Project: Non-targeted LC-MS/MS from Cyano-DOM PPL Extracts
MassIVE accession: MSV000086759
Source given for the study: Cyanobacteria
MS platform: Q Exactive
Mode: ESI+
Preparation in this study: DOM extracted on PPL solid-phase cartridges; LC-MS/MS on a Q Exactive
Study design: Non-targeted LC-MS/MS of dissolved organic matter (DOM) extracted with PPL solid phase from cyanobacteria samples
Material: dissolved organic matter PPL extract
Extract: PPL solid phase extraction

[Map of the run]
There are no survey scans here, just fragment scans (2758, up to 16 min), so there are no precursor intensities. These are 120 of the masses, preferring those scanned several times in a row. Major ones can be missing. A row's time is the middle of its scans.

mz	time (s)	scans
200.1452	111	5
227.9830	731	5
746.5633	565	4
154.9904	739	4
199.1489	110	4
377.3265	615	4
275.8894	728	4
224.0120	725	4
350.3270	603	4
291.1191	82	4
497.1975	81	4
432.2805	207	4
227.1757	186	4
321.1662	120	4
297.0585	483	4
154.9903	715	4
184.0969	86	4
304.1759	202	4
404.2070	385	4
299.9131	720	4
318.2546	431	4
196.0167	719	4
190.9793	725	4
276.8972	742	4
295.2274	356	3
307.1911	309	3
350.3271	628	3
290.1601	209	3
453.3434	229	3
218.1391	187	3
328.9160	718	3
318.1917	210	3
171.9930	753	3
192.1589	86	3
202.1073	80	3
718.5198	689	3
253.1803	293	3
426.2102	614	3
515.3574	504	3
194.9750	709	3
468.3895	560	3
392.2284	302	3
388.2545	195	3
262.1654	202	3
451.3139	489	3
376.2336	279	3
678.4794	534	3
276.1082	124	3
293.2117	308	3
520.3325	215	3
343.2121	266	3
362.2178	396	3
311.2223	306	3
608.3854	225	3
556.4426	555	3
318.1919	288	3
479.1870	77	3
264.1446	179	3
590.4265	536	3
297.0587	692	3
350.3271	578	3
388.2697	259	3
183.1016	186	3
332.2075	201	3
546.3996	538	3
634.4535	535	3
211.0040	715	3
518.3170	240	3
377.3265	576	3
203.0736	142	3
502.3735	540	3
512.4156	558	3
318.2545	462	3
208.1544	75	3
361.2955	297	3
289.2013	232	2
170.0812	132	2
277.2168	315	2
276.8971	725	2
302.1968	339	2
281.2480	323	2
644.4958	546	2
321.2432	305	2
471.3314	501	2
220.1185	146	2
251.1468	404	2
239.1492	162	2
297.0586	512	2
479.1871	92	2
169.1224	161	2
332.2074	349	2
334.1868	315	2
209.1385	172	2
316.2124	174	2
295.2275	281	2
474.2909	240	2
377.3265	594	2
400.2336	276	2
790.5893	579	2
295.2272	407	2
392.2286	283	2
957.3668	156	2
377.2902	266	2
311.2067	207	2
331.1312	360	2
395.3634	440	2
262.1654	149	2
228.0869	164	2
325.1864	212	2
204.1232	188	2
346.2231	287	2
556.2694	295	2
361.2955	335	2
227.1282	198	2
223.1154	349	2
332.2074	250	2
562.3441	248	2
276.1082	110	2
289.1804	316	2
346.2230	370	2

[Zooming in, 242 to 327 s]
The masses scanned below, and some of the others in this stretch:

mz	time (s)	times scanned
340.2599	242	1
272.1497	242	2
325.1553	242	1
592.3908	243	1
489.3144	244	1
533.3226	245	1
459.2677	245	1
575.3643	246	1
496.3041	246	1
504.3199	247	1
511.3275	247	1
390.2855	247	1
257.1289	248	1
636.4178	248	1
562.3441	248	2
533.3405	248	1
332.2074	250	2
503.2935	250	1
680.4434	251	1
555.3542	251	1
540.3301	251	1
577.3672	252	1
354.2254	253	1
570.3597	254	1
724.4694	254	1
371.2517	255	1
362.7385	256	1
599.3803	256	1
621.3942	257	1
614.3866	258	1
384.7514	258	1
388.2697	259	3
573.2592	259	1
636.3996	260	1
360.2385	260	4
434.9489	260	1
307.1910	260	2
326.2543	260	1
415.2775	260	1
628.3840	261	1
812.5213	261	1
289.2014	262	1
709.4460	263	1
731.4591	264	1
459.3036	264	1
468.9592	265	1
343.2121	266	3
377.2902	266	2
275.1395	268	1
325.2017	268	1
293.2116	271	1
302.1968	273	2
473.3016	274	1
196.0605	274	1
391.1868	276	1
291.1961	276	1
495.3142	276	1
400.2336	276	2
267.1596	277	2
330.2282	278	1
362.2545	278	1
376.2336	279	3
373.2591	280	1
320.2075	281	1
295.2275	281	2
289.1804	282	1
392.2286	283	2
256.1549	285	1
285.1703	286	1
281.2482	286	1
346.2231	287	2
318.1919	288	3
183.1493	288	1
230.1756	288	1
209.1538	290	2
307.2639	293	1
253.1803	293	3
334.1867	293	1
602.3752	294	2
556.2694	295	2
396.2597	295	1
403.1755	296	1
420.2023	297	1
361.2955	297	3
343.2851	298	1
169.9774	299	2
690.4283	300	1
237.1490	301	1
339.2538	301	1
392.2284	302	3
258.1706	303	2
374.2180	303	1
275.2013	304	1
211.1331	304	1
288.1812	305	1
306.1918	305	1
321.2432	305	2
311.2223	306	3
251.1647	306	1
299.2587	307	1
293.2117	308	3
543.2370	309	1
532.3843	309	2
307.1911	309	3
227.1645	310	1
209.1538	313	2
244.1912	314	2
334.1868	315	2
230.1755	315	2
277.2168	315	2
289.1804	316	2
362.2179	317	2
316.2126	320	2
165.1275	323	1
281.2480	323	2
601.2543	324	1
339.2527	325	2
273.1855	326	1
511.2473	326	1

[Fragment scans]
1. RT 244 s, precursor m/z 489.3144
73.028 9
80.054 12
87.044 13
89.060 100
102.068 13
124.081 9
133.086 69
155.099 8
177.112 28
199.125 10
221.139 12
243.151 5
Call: By mass alone: 89.060 C4H9O2+, 87.044 C4H7O2+, 73.028 C3H5O2+.

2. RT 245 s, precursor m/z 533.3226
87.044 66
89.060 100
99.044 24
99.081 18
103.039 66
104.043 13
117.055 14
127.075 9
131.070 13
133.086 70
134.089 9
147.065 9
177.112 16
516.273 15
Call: By mass alone: 117.055 C5H9O3+, 103.039 C4H7O3+, 99.081 C6H11O+, 99.044 C5H7O2+, 89.060 C4H9O2+, 87.044 C4H7O2+. Candidate ion formulas, none certain: C29H45N2O7+, score 0.19.

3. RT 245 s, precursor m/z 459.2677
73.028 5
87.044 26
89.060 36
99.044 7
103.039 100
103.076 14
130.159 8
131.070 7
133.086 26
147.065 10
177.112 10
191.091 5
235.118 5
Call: By mass alone: 130.159 C8H20N+, 103.076 C5H11O2+, 103.039 C4H7O3+, 89.060 C4H9O2+, 87.044 C4H7O2+.

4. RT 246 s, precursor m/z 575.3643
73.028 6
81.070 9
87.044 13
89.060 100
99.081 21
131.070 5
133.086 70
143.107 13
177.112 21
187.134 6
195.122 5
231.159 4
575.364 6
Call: Tentative composition C26H55O13+. Estimated probability 0.81. Likely class: Organooxygen compounds.
Fragment ions: m/z 575.364 precursor | m/z 231.159 C12H23O4+ | m/z 195.122 C8H19O5+ | m/z 187.134 C10H19O3+ | m/z 177.112 C8H17O4+ | m/z 143.107 C8H15O2+ | m/z 133.086 C6H13O3+ | m/z 131.070 C6H11O3+ | m/z 99.081 C6H11O+ | m/z 89.060 C4H9O2+ | m/z 87.044 C4H7O2+ | m/z 81.070 C6H9+ | m/z 73.028 C3H5O2+

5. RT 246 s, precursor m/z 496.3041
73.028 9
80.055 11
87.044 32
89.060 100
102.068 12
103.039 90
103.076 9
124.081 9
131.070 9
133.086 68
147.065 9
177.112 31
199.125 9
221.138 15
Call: By mass alone: 103.076 C5H11O2+, 103.039 C4H7O3+, 89.060 C4H9O2+, 87.044 C4H7O2+, 73.028 C3H5O2+. Candidate ion formulas, none certain: C23H47NO8P+, score 0.39.

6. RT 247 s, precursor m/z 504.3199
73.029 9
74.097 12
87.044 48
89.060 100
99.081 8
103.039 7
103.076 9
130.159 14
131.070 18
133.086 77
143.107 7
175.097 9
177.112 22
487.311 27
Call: Tentative composition C25H46NO9+. This spectrum alone may not be enough to confirm it. Estimated probability 0.51.
Fragment ions: m/z 487.311 C25H45NO8+• | m/z 177.112 C8H17O4+ | m/z 175.097 C8H15O4+ | m/z 143.107 C8H15O2+ | m/z 133.086 C6H13O3+ | m/z 131.070 C6H11O3+ | m/z 103.076 C5H11O2+ | m/z 103.039 C4H7O3+ | m/z 99.081 C6H11O+ | m/z 89.060 C4H9O2+ | m/z 87.044 C4H7O2+ | m/z 73.029 C3H5O2+

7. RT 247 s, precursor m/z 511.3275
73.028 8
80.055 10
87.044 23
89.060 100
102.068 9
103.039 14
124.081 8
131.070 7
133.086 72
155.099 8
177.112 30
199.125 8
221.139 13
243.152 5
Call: By mass alone: 103.039 C4H7O3+, 89.060 C4H9O2+, 87.044 C4H7O2+, 73.028 C3H5O2+.

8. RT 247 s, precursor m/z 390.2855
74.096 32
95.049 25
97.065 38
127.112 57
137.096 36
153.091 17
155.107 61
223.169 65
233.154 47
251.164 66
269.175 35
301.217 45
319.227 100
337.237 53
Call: Tentative composition C20H40NO6+. This scan alone may not settle the call. Estimated probability 0.75.
Fragment ions: m/z 337.237 C20H33O4+ (loss of 2 H2O + NH3) | m/z 319.227 C20H31O3+ | m/z 301.217 C20H29O2+ | m/z 155.107 C9H15O2+ | m/z 153.091 C9H13O2+ | m/z 137.096 C9H13O+ | m/z 127.112 C8H15O+ | m/z 97.065 C6H9O+ | m/z 95.049 C6H7O+

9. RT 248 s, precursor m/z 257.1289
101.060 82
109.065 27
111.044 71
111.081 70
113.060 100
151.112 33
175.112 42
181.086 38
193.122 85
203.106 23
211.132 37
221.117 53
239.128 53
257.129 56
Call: By mass alone: 101.060 C5H9O2+. Candidate ion formulas, none certain: C15H17N2O2+, score 0.38.

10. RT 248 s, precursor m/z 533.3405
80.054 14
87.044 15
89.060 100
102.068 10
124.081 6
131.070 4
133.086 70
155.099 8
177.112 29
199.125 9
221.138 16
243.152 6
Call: By mass alone: 89.060 C4H9O2+, 87.044 C4H7O2+.

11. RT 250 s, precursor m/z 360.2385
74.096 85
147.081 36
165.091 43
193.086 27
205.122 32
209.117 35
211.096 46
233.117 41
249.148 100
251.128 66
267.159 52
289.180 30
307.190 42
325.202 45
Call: Tentative composition C18H34NO6+. Estimated probability 0.81.
Fragment ions: m/z 325.202 C18H29O5+ (loss of H2O + NH3) | m/z 307.190 C18H27O4+ (loss of 2 H2O + NH3) | m/z 289.180 C18H25O3+ | m/z 267.159 C15H23O4+ | m/z 249.148 C15H21O3+ | m/z 193.086 C11H13O3+ | m/z 165.091 C10H13O2+ | m/z 147.081 C10H11O+

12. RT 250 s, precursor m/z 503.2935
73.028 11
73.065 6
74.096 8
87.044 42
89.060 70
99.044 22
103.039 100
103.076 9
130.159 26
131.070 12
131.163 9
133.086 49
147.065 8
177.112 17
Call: By mass alone: 130.159 C8H20N+, 103.076 C5H11O2+, 103.039 C4H7O3+, 89.060 C4H9O2+, 87.044 C4H7O2+, 74.096 C4H12N+, 73.028 C3H5O2+.

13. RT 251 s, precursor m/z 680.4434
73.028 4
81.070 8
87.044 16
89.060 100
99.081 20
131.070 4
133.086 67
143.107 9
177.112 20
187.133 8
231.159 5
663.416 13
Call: Tentatively OCCOCCOCCOCCOCCOCCOCCCCOCCOCCOCCOCCOCCOCCOCCO or a related isomer (C30H62O15, [M+NH4]+). Estimated probability 0.52. Likely class: Organooxygen compounds.
Fragment ions: m/z 663.416 C30H63O15+ (loss of NH3) | m/z 231.159 C12H23O4+ | m/z 187.133 C10H19O3+ | m/z 177.112 C8H17O4+ | m/z 143.107 C8H15O2+ | m/z 133.086 C6H13O3+ | m/z 131.070 C6H11O3+ | m/z 99.081 C6H11O+ | m/z 89.060 C4H9O2+ | m/z 87.044 C4H7O2+ | m/z 81.070 C6H9+ | m/z 73.028 C3H5O2+

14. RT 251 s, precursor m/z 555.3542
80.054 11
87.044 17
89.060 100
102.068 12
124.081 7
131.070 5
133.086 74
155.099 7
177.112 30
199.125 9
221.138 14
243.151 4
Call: By mass alone: 89.060 C4H9O2+, 87.044 C4H7O2+.

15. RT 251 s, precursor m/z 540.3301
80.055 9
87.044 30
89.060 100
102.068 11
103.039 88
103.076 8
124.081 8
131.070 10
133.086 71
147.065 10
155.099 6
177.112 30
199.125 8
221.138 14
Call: By mass alone: 103.076 C5H11O2+, 103.039 C4H7O3+, 89.060 C4H9O2+, 87.044 C4H7O2+. Candidate ion formulas, none certain: C25H51NO9P+, score 0.41.

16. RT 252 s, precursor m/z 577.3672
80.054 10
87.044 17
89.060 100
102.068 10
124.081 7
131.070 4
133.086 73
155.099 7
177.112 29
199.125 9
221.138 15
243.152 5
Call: By mass alone: 89.060 C4H9O2+, 87.044 C4H7O2+.

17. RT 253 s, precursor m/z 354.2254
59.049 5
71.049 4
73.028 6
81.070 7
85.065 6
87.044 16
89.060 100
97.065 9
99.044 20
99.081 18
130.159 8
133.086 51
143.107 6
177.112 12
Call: By mass alone: 130.159 C8H20N+, 89.060 C4H9O2+, 87.044 C4H7O2+, 81.070 C6H9+, 73.028 C3H5O2+, 59.049 C3H7O+.

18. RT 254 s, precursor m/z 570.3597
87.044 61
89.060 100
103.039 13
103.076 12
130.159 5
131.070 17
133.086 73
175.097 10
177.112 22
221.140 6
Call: By mass alone: 103.076 C5H11O2+, 103.039 C4H7O3+, 89.060 C4H9O2+, 87.044 C4H7O2+.

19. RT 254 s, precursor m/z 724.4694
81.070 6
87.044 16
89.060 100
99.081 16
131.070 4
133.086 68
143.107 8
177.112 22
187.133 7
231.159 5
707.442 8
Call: Tentative composition C32H70NO16+. Estimated probability 0.59.
Chance of each structure for C32H66O16 [M+NH4]+: OCCOCCOCCOCCOCCOCCOCCOCCCCOCCOCCOCCOCCOCCOCCOCCO (in silico), p=11% | CCOCCOCCOCCOCCOCCOCCOCCOCCOCCOCCOCCOCCOCCOCCOCCO, p=4% | something else, p=85%
Fragment ions: m/z 707.442 C32H67O16+ (loss of NH3) | m/z 231.159 C12H23O4+ | m/z 187.133 C10H19O3+ | m/z 177.112 C8H17O4+ | m/z 143.107 C8H15O2+ | m/z 133.086 C6H13O3+ | m/z 131.070 C6H11O3+ | m/z 99.081 C6H11O+ | m/z 89.060 C4H9O2+ | m/z 87.044 C4H7O2+ | m/z 81.070 C6H9+

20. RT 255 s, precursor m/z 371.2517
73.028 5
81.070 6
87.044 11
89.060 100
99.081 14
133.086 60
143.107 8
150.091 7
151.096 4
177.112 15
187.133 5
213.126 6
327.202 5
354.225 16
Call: Losses from the precursor: NH3 to 354.225. By mass alone: 89.060 C4H9O2+, 87.044 C4H7O2+, 81.070 C6H9+, 73.028 C3H5O2+.

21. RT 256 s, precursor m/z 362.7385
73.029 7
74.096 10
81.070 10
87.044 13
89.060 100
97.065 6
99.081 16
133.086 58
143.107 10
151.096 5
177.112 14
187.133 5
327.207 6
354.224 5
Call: By mass alone: 97.065 C6H9O+, 89.060 C4H9O2+, 87.044 C4H7O2+, 81.070 C6H9+, 74.096 C4H12N+, 73.029 C3H5O2+.

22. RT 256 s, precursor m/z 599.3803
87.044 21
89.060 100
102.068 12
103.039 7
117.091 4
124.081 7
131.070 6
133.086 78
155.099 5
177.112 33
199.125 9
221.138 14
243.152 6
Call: By mass alone: 103.039 C4H7O3+, 89.060 C4H9O2+, 87.044 C4H7O2+.

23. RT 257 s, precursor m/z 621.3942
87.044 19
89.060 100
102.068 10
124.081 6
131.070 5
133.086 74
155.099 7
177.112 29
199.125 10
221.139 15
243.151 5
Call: By mass alone: 89.060 C4H9O2+, 87.044 C4H7O2+.

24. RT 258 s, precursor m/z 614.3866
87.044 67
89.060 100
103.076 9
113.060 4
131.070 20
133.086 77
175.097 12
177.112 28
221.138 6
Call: By mass alone: 89.060 C4H9O2+, 87.044 C4H7O2+.

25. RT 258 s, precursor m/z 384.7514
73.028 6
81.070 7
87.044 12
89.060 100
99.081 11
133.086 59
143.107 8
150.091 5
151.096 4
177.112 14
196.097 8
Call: By mass alone: 89.060 C4H9O2+, 87.044 C4H7O2+, 81.070 C6H9+, 73.028 C3H5O2+.

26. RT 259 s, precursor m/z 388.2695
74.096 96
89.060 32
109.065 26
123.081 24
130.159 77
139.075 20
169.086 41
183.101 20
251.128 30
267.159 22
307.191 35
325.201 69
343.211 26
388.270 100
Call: Tentative composition C20H38NO6+. This scan alone may not settle the call. Estimated probability 0.76.
Fragment ions: m/z 388.270 precursor | m/z 343.211 C18H31O6+ (loss of C2H7N) | m/z 325.201 C18H29O5+ | m/z 307.191 C18H27O4+ | m/z 183.101 C10H15O3+ | m/z 169.086 C9H13O3+ | m/z 139.075 C8H11O2+ | m/z 123.081 C8H11O+ | m/z 109.065 C7H9O+ | m/z 89.060 C4H9O2+

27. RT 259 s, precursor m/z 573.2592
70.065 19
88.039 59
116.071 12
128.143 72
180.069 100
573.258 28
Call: C25H41N4O9S+; most likely C25H40N4O9S as [M+H]+. No structure assigned. Estimated probability 0.80.
Fragment ions: m/z 573.258 precursor | m/z 180.069 C6H14NO3S+ | m/z 128.143 C8H18N+ | m/z 116.071 C5H10NO2+ | m/z 88.039 C3H6NO2+ | m/z 70.065 C4H8N+

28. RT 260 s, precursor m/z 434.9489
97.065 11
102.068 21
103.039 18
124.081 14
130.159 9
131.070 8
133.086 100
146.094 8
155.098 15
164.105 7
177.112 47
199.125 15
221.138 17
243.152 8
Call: By mass alone: 130.159 C8H20N+, 103.039 C4H7O3+, 97.065 C6H9O+.

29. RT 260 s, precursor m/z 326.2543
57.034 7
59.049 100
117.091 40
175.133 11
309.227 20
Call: [M+NH4]+ of C15H32O6, probably PPG (5), CC(O)COC(C)COC(C)COC(C)COC(C)CO. Estimated probability 0.71. Likely class: Organooxygen compounds.
Chance of each structure for C15H32O6 [M+NH4]+: PPG (5), CC(O)COC(C)COC(C)COC(C)COC(C)CO, p=71% | OCCCOCCCOCCCOCCCOCCCO, p=9% | CC(O)COCC(C)OC(C)COCC(C)OC(C)CO, p=3% | something else, p=17%
Fragment ions: m/z 309.227 C15H33O6+ (loss of NH3) | m/z 175.133 C9H19O3+ | m/z 117.091 C6H13O2+ | m/z 59.049 C3H7O+ | m/z 57.034 C3H5O+

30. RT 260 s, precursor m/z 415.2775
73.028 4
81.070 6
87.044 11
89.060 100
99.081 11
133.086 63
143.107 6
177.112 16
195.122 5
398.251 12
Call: Losses from the precursor: NH3 to 398.251. By mass alone: 89.060 C4H9O2+, 87.044 C4H7O2+, 81.070 C6H9+.

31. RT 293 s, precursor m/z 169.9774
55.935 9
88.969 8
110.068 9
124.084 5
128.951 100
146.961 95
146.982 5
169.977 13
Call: Reads as inorganic or metal-containing ion. Estimated probability 0.80.

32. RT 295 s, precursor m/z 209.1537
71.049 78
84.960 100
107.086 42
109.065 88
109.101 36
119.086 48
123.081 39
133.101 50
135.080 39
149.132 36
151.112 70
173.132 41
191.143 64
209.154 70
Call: C13H21O2+; most likely C13H20O2 as [M+H]+. No structure assigned. Estimated probability 0.85.
Chance of each structure for C13H20O2 [M+H]+: CC(=O)C=CC12OC1(C)CCCC2(C)C, p=16% | hydroxy-beta-ionone, CC(=O)C=CC1=C(C)CC(O)CC1(C)C, p=7% | 6,10,10-trimethyl-5-oxatricyclo[7.2.0.04,6]undecan-2-one, CC1(C)CC2C(=O)CC3OC3(C)CCC21, p=3% | something else, p=74%
Fragment ions: m/z 209.154 precursor | m/z 191.143 C13H19O+ (loss of H2O) | m/z 173.132 C13H17+ (loss of 2 H2O) | m/z 151.112 C10H15O+ (loss of C3H6O) | m/z 149.132 C11H17+ (loss of C2H4O2) | m/z 135.080 C9H11O+ (loss of C4H10O) | m/z 133.101 C10H13+ (loss of C3H8O2) | m/z 123.081 C8H11O+ (loss of C5H10O) | m/z 119.086 C9H11+ (loss of C4H10O2) | m/z 109.101 C8H13+ | m/z 109.065 C7H9O+ | m/z 107.086 C8H11+ | m/z 71.049 C4H7O+

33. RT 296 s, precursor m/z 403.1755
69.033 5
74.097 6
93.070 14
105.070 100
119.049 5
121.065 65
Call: C22H27O7+; most likely C22H26O7 as [M+H]+. No structure assigned. Estimated probability 0.84.
Fragment ions: m/z 121.065 C8H9O+ | m/z 119.049 C8H7O+ | m/z 105.070 C8H9+ | m/z 93.070 C7H9+ | m/z 69.033 C4H5O+

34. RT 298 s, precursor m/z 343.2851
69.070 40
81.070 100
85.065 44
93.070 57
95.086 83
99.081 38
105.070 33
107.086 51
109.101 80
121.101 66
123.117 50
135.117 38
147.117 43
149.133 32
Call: C20H39O4+; most likely C20H38O4 as [M+H]+. No structure assigned. Estimated probability 0.83.
Fragment ions: m/z 149.133 C11H17+ | m/z 147.117 C11H15+ | m/z 135.117 C10H15+ | m/z 123.117 C9H15+ | m/z 121.101 C9H13+ | m/z 109.101 C8H13+ | m/z 107.086 C8H11+ | m/z 105.070 C8H9+ | m/z 99.081 C6H11O+ | m/z 95.086 C7H11+ | m/z 93.070 C7H9+ | m/z 85.065 C5H9O+ | m/z 81.070 C6H9+ | m/z 69.070 C5H9+

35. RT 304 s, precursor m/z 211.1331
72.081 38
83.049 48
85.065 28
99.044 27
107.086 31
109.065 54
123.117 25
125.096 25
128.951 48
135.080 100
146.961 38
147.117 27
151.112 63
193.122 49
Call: C12H19O3+; most likely C12H18O3 as [M+H]+. No structure assigned. Estimated probability 0.77.
Fragment ions: m/z 193.122 C12H17O2+ (loss of H2O) | m/z 151.112 C10H15O+ (loss of C2H4O2) | m/z 147.117 C11H15+ (loss of CH2O2 + H2O) | m/z 135.080 C9H11O+ (loss of C3H8O2) | m/z 125.096 C8H13O+ (loss of C4H6O2) | m/z 123.117 C9H15+ (loss of C3H4O3) | m/z 109.065 C7H9O+ | m/z 107.086 C8H11+ | m/z 99.044 C5H7O2+ | m/z 85.065 C5H9O+ | m/z 83.049 C5H7O+

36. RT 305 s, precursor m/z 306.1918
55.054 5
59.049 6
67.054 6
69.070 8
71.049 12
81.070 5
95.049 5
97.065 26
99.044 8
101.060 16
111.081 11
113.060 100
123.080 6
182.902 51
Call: C14H28NO6+; most likely C14H24O6 as [M+NH4]+. No structure assigned. Estimated probability 0.78.
Fragment ions: m/z 123.080 C8H11O+ | m/z 113.060 C6H9O2+ | m/z 111.081 C7H11O+ | m/z 101.060 C5H9O2+ | m/z 99.044 C5H7O2+ | m/z 97.065 C6H9O+ | m/z 95.049 C6H7O+ | m/z 81.070 C6H9+ | m/z 71.049 C4H7O+ | m/z 69.070 C5H9+ | m/z 67.054 C5H7+ | m/z 59.049 C3H7O+ | m/z 55.054 C4H7+

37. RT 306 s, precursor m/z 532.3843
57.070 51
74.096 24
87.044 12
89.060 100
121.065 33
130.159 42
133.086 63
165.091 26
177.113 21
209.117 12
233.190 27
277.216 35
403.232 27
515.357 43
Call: Tentative composition C28H54NO8+. Estimated probability 0.83.
Fragment ions: m/z 515.357 C28H51O8+ (loss of NH3) | m/z 403.232 C20H35O8+ | m/z 277.216 C18H29O2+ | m/z 233.190 C16H25O+ | m/z 209.117 C12H17O3+ | m/z 165.091 C10H13O2+ | m/z 121.065 C8H9O+ | m/z 87.044 C4H7O2+ | m/z 57.070 C4H9+

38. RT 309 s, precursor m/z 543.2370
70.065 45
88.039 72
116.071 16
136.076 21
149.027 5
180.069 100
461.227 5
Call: By mass alone: 116.071 C5H10NO2+, 88.039 C3H6NO2+, 70.065 C4H8N+. Candidate ion formulas, none certain: C25H39N2O9S+, score 0.26.

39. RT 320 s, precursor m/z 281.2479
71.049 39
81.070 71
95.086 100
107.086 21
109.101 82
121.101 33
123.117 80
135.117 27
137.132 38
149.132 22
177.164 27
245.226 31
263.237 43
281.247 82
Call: The ion is C18H33O2+. Estimated probability 1.00.
Fragment ions: m/z 281.247 precursor | m/z 263.237 C18H31O+ (loss of H2O) | m/z 245.226 C18H29+ (loss of 2 H2O) | m/z 177.164 C13H21+ | m/z 149.132 C11H17+ | m/z 137.132 C10H17+ | m/z 135.117 C10H15+ | m/z 123.117 C9H15+ | m/z 121.101 C9H13+ | m/z 109.101 C8H13+ | m/z 107.086 C8H11+ | m/z 95.086 C7H11+ | m/z 81.070 C6H9+ | m/z 71.049 C4H7O+

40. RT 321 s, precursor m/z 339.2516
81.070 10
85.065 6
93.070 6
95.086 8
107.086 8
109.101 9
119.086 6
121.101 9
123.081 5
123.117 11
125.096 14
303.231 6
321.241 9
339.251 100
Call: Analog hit: FA 18:2;O | [M+H]+ | delta +42.0106 | +C2H2O. Formula C20H34O4, [M+H]+. The link is tentative.
Fragment ions: m/z 339.251 precursor | m/z 321.241 C20H33O3+ (loss of H2O) | m/z 303.231 C20H31O2+ (loss of 2 H2O) | m/z 125.096 C8H13O+ | m/z 123.117 C9H15+ | m/z 123.081 C8H11O+ | m/z 121.101 C9H13+ | m/z 119.086 C9H11+ | m/z 109.101 C8H13+ | m/z 107.086 C8H11+ | m/z 95.086 C7H11+ | m/z 93.070 C7H9+ | m/z 85.065 C5H9O+ | m/z 81.070 C6H9+

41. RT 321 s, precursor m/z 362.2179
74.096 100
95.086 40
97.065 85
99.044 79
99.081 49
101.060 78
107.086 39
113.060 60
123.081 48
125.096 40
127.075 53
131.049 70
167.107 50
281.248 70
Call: The ion is C17H32NO7+. Estimated probability 0.98.
Fragment ions: m/z 167.107 C10H15O2+ | m/z 131.049 C9H7O+ | m/z 127.075 C7H11O2+ | m/z 125.096 C8H13O+ | m/z 123.081 C8H11O+ | m/z 113.060 C6H9O2+ | m/z 107.086 C8H11+ | m/z 101.060 C5H9O2+ | m/z 99.081 C6H11O+ | m/z 99.044 C5H7O2+ | m/z 97.065 C6H9O+ | m/z 95.086 C7H11+

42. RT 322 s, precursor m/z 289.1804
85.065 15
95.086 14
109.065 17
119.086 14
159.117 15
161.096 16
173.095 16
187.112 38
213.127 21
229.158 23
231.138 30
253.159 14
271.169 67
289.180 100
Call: The ion is C18H25O3+. Estimated probability 0.99.
Chance of each structure for C18H24O3 [M+H]+: CC(=O)C=CC=C(C)C=CC1=C(C)C(=O)C(O)CC1(C)C, p=19% | CC(=O)CCC1(C)C(=O)CCC2(C)c3cocc3CCC12, p=4% | something else, p=77%
Fragment ions: m/z 289.180 precursor | m/z 271.169 C18H23O2+ (loss of H2O) | m/z 253.159 C18H21O+ (loss of 2 H2O) | m/z 231.138 C15H19O2+ (loss of C3H6O) | m/z 229.158 C16H21O+ (loss of C2H4O2) | m/z 213.127 C15H17O+ (loss of C3H8O2) | m/z 187.112 C13H15O+ | m/z 173.095 C12H13O+ | m/z 161.096 C11H13O+ | m/z 159.117 C12H15+ | m/z 119.086 C9H11+ | m/z 109.065 C7H9O+ | m/z 95.086 C7H11+ | m/z 85.065 C5H9O+

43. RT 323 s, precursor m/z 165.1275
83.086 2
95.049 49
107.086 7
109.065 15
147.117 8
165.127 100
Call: Level 3: related to the [M+H]+ ion of Cashmeran, CC1C(C)(C)C2=C(C(=O)CCC2)C1(C)C, with -C3H6 (-42.0470 Da). Formula C11H16O, [M+H]+. The formula is firmer than the structure.
Fragment ions: m/z 165.127 precursor | m/z 147.117 C11H15+ (loss of H2O) | m/z 109.065 C7H9O+ (loss of C4H8) | m/z 107.086 C8H11+ (loss of C3H6O) | m/z 95.049 C6H7O+ (loss of C5H10)

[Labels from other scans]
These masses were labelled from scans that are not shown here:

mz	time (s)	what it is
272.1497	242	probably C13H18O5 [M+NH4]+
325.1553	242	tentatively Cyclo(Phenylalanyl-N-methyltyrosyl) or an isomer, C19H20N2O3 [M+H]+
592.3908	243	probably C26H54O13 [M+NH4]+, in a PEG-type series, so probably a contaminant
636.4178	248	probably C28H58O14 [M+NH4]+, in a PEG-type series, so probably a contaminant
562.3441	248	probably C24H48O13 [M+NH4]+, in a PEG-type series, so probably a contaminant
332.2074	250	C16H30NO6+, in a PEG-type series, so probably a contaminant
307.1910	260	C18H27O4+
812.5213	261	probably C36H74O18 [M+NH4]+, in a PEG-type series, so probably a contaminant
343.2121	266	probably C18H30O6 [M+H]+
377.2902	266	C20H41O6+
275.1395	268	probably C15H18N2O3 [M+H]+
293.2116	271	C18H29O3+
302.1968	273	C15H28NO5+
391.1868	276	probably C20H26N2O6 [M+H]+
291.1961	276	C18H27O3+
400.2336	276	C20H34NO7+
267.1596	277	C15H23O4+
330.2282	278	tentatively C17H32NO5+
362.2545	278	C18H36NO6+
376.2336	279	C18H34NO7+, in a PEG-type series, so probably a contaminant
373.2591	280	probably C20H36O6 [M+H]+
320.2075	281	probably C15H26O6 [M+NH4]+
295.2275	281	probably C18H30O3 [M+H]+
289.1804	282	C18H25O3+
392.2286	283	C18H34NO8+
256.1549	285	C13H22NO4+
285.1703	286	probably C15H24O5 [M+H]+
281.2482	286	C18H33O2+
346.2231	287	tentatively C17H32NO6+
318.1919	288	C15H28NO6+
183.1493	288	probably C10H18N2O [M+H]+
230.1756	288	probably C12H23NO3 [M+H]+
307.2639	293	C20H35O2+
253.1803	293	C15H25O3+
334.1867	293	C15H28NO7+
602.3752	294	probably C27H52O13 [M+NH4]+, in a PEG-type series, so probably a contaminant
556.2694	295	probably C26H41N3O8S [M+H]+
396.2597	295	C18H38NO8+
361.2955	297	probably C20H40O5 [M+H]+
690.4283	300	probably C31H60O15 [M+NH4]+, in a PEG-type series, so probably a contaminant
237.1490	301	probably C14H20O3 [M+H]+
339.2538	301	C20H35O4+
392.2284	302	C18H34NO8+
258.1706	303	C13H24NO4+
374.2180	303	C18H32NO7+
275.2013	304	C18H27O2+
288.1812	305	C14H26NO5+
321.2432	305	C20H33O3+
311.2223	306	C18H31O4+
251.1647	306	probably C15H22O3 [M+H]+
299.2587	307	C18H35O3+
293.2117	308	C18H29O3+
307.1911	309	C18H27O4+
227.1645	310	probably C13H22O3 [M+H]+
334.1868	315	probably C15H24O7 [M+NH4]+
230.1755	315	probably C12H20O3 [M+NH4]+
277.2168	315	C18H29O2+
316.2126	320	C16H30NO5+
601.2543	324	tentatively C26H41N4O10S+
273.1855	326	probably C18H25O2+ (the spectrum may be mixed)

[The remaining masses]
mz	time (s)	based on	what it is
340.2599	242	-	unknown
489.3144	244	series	likely an ethoxylated polymer, one of a series 44.026 Da apart in neutral mass
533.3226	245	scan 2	unknown
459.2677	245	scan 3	unknown
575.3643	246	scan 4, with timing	probably [M+H]+ of the molecule that gives 592.3908 (C26H54O13), in a PEG-type series, so probably a contaminant
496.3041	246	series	likely an ethoxylated polymer, one of a series 44.026 Da apart in neutral mass
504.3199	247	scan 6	tentatively C25H46NO9+
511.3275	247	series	likely an ethoxylated polymer, one of a series 44.026 Da apart in neutral mass
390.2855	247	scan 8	tentatively C20H40NO6+
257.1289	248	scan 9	unknown
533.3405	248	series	likely an ethoxylated polymer, one of a series 44.026 Da apart in neutral mass
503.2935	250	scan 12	unknown
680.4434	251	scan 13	tentatively OCCOCCOCCOCCOCCOCCOCCCCOCCOCCOCCOCCOCCOCCOCCO or an isomer, C30H62O15 [M+NH4]+, usually a lab contaminant
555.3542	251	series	likely an ethoxylated polymer, one of a series 44.026 Da apart in neutral mass
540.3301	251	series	likely an ethoxylated polymer, one of a series 44.026 Da apart in neutral mass
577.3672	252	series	likely an ethoxylated polymer, one of a series 44.026 Da apart in neutral mass
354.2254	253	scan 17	unknown
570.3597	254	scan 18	unknown
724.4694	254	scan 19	tentatively C32H70NO16+, in a PEG-type series, so probably a contaminant
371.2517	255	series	likely an ethoxylated polymer, one of a series 44.026 Da apart in neutral mass
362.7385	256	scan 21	unknown
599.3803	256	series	likely an ethoxylated polymer, one of a series 44.026 Da apart in neutral mass
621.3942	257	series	likely an ethoxylated polymer, one of a series 44.026 Da apart in neutral mass
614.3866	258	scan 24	unknown
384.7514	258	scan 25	unknown
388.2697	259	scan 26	tentatively C20H38NO6+
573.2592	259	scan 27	probably C25H40N4O9S [M+H]+
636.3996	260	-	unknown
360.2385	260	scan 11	tentatively C18H34NO6+
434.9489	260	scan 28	unknown
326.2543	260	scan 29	likely PPG (5), C15H32O6 [M+NH4]+, usually a lab contaminant
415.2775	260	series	likely an ethoxylated polymer, one of a series 44.026 Da apart in neutral mass
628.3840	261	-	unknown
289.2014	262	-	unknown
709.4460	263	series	likely an ethoxylated polymer, one of a series 44.026 Da apart in neutral mass
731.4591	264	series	likely an ethoxylated polymer, one of a series 44.026 Da apart in neutral mass
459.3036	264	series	likely an ethoxylated polymer, one of a series 44.026 Da apart in neutral mass
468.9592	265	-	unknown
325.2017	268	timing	probably [M+H-H2O]+ of the molecule that gives 343.2121 (C18H30O6)
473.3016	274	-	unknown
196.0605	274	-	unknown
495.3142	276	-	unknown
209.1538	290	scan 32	probably C13H20O2 [M+H]+
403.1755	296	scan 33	probably C22H26O7 [M+H]+
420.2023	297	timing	probably [M+NH4]+ of the molecule that gives 403.1755 (C22H26O7)
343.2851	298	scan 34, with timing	probably [M+H-H2O]+ of the molecule that gives 361.2955 (C20H40O5)
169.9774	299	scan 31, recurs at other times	probably an inorganic or metal-containing ion (perhaps background, or a peak's tail)
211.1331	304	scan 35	probably C12H18O3 [M+H]+
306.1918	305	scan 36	probably C14H24O6 [M+NH4]+
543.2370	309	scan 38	unknown
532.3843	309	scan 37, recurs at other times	tentatively C28H54NO8+ (perhaps background, or a peak's tail)
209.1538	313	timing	probably [M+H-H2O]+ of the molecule that gives 227.1645 (C13H22O3)
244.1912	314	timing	probably [M+NH4]+ of the molecule that gives 227.1645 (C13H22O3)
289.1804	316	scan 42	C18H25O3+
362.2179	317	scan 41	C17H32NO7+
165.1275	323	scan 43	probably C11H16O [M+H]+
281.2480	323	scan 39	C18H33O2+
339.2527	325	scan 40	probably C20H34O4 [M+H]+
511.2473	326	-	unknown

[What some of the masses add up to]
- At 243 s, 2 masses probably come from one molecule, C26H54O13, in a PEG-type series, so probably a contaminant: 592.3908 [M+NH4]+ and 575.3643 [M+H]+.
- At 266 s, 2 masses probably come from one molecule, C18H30O6: 343.2121 [M+H]+ and 325.2017 [M+H-H2O]+.
- At 296 s, 2 masses probably come from one molecule, C22H26O7: 403.1755 [M+H]+ and 420.2023 [M+NH4]+.
- At 297 s, 2 masses probably come from one molecule, C20H40O5: 361.2955 [M+H]+ and 343.2851 [M+H-H2O]+.
- At 310 s, 3 masses probably come from one molecule, C13H22O3: 227.1645 [M+H]+, 244.1912 [M+NH4]+ and 209.1538 [M+H-H2O]+.